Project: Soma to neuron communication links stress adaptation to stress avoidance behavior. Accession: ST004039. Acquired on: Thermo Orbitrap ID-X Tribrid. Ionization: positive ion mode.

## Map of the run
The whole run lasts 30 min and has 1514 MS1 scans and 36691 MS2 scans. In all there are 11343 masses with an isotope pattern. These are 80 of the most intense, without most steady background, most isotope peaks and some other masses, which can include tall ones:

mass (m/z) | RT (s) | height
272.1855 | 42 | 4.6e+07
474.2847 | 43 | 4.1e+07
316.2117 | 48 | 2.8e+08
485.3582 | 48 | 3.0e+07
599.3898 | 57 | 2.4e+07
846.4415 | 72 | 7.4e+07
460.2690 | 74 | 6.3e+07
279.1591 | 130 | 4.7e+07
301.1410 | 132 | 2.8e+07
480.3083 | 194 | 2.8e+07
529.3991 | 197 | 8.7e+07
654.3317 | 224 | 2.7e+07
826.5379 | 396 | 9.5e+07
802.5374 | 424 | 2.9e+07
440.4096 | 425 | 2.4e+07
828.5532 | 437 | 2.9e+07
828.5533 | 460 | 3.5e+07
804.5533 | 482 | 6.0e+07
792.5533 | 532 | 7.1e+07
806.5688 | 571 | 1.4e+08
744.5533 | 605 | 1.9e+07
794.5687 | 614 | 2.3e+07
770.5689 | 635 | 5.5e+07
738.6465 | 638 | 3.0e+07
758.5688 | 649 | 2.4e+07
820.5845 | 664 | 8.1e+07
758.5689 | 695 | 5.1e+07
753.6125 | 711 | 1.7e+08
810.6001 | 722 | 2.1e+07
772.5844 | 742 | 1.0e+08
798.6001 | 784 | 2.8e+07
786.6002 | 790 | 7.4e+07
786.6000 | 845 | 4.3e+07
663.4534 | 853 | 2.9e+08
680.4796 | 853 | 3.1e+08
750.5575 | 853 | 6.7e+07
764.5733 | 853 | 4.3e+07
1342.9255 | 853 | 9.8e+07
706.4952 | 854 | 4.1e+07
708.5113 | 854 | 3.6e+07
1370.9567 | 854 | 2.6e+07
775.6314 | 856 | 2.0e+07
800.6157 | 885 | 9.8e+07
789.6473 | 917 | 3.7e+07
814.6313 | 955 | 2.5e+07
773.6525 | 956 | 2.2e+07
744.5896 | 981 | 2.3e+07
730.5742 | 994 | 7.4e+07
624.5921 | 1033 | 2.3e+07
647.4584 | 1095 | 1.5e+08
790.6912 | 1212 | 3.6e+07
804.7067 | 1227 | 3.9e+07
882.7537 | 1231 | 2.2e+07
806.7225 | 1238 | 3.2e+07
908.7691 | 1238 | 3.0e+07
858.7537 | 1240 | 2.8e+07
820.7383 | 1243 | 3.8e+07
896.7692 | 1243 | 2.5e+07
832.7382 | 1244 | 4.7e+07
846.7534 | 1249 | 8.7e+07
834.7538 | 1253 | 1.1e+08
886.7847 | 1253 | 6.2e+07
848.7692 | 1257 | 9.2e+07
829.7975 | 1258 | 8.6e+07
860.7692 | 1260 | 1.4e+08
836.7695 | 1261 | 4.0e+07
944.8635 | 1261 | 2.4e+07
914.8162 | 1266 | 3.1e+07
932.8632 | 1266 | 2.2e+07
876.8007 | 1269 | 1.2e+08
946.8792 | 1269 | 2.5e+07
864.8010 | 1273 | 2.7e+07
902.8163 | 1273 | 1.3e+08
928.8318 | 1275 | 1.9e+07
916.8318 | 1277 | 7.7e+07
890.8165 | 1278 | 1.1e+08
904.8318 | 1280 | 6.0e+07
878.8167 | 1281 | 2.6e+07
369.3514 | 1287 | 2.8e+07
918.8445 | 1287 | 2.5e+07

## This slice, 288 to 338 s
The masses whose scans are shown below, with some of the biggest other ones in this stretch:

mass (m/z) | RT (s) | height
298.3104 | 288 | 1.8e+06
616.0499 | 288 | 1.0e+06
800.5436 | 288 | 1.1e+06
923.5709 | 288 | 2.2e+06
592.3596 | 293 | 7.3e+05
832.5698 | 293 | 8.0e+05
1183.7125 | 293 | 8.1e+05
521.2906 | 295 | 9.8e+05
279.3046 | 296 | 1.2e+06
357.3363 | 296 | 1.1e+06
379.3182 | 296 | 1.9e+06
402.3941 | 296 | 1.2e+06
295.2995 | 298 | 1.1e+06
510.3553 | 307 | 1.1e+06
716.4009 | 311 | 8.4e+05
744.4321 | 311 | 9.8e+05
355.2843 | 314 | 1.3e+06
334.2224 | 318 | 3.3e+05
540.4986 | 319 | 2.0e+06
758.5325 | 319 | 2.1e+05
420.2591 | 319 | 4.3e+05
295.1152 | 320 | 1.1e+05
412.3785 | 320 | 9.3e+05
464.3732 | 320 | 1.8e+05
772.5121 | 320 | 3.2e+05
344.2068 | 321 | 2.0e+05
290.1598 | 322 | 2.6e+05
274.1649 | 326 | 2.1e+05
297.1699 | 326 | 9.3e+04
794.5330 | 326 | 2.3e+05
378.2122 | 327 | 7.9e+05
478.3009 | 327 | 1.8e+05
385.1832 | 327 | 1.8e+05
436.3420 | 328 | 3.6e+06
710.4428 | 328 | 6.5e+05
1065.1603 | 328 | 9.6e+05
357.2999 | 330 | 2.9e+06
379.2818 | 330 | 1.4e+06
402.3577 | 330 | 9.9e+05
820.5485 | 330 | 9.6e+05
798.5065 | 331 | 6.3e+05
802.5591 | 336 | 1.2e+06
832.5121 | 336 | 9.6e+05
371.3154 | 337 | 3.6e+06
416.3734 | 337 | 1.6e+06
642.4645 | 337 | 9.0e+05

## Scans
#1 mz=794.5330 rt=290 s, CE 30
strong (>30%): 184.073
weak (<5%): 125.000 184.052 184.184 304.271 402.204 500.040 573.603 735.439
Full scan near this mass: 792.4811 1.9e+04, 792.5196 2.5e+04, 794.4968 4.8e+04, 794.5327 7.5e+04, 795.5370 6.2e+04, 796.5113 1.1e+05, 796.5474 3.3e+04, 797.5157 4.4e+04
Tentatively the lipid PC 36:6;O (C44H76NO9P, [M+H]+).
Peak formulas, by exact mass: 184.073 C5H15NO4P+

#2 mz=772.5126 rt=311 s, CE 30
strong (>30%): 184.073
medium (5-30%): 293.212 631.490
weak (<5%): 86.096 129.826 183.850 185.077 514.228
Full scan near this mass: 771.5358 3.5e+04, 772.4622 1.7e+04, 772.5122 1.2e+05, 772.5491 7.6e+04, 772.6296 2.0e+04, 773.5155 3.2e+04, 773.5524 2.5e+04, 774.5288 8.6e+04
Ion formula C41H75NO10P+; adduct and structure open. Class: Glycerophospholipids.
Peak formulas, by exact mass: 184.073 C5H15NO4P+

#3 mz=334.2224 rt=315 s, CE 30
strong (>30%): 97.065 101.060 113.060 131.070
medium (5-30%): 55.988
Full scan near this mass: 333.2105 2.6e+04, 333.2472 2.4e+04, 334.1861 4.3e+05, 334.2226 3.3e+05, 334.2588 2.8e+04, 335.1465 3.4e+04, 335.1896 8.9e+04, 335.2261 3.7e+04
Ion formula C16H32NO6+; adduct and structure open.
Peak formulas, by exact mass: 131.070 C6H11O3+; 113.060 C6H9O2+; 101.060 C5H9O2+; 97.065 C6H9O+

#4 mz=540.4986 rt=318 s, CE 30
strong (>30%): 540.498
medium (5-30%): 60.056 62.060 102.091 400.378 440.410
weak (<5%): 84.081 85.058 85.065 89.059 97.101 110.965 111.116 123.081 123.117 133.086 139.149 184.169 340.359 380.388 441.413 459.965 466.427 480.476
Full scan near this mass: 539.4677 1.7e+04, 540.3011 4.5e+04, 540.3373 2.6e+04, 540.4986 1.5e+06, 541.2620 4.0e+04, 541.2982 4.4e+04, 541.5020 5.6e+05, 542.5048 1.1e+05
Best ion formula, uncertain: C33H66NO4+.
Peak formulas, by exact mass: 540.498 C33H66NO4+ (precursor); 440.410 C27H54NO3+; 400.378 C24H50NO3+; 380.388 C25H50NO+; 184.169 C11H22NO+; 123.117 C9H15+; 102.091 C5H12NO+; 97.101 C7H13+; 62.060 C2H8NO+

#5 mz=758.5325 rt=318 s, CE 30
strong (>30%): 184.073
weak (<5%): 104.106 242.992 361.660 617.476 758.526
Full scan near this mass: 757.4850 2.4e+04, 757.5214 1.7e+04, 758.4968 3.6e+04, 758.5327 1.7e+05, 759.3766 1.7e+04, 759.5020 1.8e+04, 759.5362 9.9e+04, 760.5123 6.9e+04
Best ion formula, uncertain: C41H77NO9P+.
Peak formulas, by exact mass: 758.526 C41H77NO9P+ (precursor); 184.073 C5H15NO4P+

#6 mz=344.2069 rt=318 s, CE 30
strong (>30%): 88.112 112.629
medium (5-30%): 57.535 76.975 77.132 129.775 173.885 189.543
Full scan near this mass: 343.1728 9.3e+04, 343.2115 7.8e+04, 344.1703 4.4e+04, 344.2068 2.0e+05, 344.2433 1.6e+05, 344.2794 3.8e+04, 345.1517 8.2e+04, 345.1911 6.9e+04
Best ion formula, uncertain: C17H30NO6+. This ion alone may not settle the call. Much of the strong signal is not assigned to this ion. The spectrum may be mixed.

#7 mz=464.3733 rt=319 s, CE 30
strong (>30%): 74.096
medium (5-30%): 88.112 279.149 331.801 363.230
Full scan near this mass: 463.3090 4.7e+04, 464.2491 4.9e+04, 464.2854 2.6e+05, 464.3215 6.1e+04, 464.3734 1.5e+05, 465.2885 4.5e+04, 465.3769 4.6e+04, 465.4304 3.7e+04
Ion formula C28H50NO4+; adduct and structure open.
Peak formulas, by exact mass: 88.112 C5H14N+; 74.096 C4H12N+

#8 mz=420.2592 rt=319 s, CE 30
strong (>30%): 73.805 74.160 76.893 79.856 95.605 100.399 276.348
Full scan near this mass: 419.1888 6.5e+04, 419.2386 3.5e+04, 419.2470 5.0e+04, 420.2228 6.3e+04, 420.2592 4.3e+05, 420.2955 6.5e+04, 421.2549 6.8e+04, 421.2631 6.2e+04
Best ion formula, uncertain: C20H38NO8+. This scan alone may not settle the call. Much of the strong signal is not assigned to this ion.

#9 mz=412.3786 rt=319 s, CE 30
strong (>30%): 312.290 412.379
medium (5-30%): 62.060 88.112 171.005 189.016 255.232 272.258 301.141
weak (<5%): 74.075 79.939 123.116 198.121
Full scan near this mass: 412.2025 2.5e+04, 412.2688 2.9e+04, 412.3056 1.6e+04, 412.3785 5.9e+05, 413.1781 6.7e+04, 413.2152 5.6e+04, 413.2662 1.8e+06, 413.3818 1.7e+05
C25H50NO3+; most likely C25H49NO3 as [M+H]+. No structure assigned.
Structure candidates for C25H49NO3 [M+H]+, most likely first: CCCCCCCCCCCCCC(=O)OCCN1C(C)(C)CC(O)CC1(C)C (in silico) (0.19); other (0.81)
Peak formulas, by exact mass: 412.379 C25H50NO3+ (precursor); 312.290 C19H38NO2+; 272.258 C16H34NO2+; 255.232 C16H31O2+; 123.116 C9H15+; 88.112 C5H14N+; 62.060 C2H8NO+

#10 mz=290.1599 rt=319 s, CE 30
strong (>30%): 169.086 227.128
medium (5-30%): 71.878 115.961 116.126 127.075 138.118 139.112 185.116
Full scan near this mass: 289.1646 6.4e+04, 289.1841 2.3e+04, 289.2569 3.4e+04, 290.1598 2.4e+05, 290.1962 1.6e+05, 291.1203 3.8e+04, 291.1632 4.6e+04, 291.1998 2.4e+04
Ion formula C13H24NO6+; adduct and structure open. This scan alone may not settle the call.
Peak formulas, by exact mass: 227.128 C12H19O4+ loss of CH5NO2; 169.086 C9H13O3+; 139.112 C9H15O+; 127.075 C7H11O2+

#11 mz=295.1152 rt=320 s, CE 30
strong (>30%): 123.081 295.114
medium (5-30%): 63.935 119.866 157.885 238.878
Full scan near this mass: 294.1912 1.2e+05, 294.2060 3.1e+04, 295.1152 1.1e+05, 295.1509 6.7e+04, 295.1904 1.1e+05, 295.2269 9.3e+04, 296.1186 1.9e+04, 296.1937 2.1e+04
Best ion formula, uncertain: C13H20NaO6+. This ion alone may not settle the call. The spectrum may be mixed.

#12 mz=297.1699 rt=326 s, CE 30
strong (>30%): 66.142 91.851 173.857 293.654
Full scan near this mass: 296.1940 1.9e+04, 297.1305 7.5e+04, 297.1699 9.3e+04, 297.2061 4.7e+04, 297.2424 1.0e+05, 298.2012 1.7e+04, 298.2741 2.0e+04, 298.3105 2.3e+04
Ion formula C16H25O5+; adduct and structure open. This ion alone may not settle the call. Much of the strong signal is not assigned to this ion. The spectrum may be mixed.

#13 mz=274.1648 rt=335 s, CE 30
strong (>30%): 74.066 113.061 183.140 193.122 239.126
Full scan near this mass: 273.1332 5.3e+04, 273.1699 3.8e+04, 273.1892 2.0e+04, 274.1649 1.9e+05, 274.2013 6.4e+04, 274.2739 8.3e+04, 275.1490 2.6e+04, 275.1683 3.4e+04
Best ion formula, uncertain: C13H24NO5+. This scan alone may not settle the call.

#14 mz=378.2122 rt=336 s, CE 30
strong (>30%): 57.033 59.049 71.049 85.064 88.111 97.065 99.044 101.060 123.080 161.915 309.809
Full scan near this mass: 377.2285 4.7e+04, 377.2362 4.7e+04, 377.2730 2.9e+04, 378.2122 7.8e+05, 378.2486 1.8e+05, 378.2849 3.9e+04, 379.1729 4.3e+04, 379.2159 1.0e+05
Best ion formula, uncertain: C17H32NO8+. This scan alone may not settle the call.
Peak formulas, by exact mass: 123.080 C8H11O+; 101.060 C5H9O2+; 99.044 C5H7O2+; 97.065 C6H9O+; 85.064 C5H9O+; 71.049 C4H7O+; 59.049 C3H7O+; 57.033 C3H5O+

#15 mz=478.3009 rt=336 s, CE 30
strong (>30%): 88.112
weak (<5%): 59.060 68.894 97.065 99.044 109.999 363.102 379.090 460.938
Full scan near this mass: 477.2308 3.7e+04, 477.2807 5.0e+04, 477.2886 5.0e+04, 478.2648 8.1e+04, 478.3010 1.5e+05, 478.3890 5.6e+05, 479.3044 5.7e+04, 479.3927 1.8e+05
Low-mass fragments fit 88.112 C5H14N+. Candidate ion formulas, none certain: C23H44NO9+, score 0.57. The spectrum may be mixed.

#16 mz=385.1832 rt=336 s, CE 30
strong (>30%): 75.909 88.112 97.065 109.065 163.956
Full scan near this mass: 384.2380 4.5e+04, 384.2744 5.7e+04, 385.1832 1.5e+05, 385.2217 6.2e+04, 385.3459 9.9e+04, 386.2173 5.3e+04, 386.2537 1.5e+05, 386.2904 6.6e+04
Best ion formula, uncertain: C17H30NaO8+. This ion alone may not settle the call. The spectrum may be mixed.
Peak formulas, by exact mass: 109.065 C7H9O+; 97.065 C6H9O+

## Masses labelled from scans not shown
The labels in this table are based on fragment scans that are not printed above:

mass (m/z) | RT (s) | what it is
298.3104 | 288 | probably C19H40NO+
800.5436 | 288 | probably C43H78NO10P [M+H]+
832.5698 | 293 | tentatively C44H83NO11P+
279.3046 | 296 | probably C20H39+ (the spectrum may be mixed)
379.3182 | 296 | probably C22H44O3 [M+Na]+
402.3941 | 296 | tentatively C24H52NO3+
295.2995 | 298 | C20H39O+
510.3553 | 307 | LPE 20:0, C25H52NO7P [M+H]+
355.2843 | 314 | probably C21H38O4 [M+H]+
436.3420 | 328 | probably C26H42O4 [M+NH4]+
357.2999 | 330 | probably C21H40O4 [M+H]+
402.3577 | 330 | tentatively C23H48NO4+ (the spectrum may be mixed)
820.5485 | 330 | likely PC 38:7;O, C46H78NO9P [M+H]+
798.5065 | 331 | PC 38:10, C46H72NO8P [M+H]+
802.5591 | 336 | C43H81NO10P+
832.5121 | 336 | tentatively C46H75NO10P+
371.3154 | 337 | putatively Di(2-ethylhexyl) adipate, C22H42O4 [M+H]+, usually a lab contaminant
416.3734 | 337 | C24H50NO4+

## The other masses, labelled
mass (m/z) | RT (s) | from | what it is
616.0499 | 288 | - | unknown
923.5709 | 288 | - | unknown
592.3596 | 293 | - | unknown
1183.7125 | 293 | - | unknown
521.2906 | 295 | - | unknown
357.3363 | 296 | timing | probably [M+H]+ of the molecule that gives 379.3182 (C22H44O3)
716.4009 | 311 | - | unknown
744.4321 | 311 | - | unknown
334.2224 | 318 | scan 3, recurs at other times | C16H32NO6+ (perhaps background, or a peak's tail)
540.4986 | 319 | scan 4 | tentatively C33H66NO4+
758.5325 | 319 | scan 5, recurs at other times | tentatively C41H77NO9P+ (perhaps background, or a peak's tail)
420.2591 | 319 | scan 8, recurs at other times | tentatively C20H38NO8+ (the spectrum may be mixed) (perhaps background, or a peak's tail)
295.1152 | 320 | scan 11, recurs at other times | tentatively C13H20NaO6+ (the spectrum may be mixed) (perhaps background, or a peak's tail)
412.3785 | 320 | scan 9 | probably C25H49NO3 [M+H]+
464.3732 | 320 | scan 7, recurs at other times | C28H50NO4+ (perhaps background, or a peak's tail)
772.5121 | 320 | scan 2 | C41H75NO10P+
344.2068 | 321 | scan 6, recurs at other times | tentatively C17H30NO6+ (the spectrum may be mixed) (perhaps background, or a peak's tail)
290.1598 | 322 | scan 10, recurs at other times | probably C13H24NO6+ (perhaps background, or a peak's tail)
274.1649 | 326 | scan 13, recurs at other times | tentatively C13H24NO5+ (perhaps background, or a peak's tail)
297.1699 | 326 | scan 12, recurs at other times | probably C16H25O5+ (the spectrum may be mixed) (perhaps background, or a peak's tail)
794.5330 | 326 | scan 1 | tentatively PC 36:6;O, C44H76NO9P [M+H]+
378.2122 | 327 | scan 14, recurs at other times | tentatively C17H32NO8+ (perhaps background, or a peak's tail)
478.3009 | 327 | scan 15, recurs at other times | unknown (perhaps background, or a peak's tail)
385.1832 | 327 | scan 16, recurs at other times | tentatively C17H30NaO8+ (the spectrum may be mixed) (perhaps background, or a peak's tail)
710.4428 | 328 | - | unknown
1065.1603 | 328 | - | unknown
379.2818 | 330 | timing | probably [M+Na]+ of the molecule that gives 357.2999 (C21H40O4)
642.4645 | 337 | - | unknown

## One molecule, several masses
- At 296 s, 2 masses probably come from one molecule, C22H44O3: 379.3182 [M+Na]+ and 357.3363 [M+H]+.
- At 330 s, 2 masses probably come from one molecule, C21H40O4: 357.2999 [M+H]+ and 379.2818 [M+Na]+.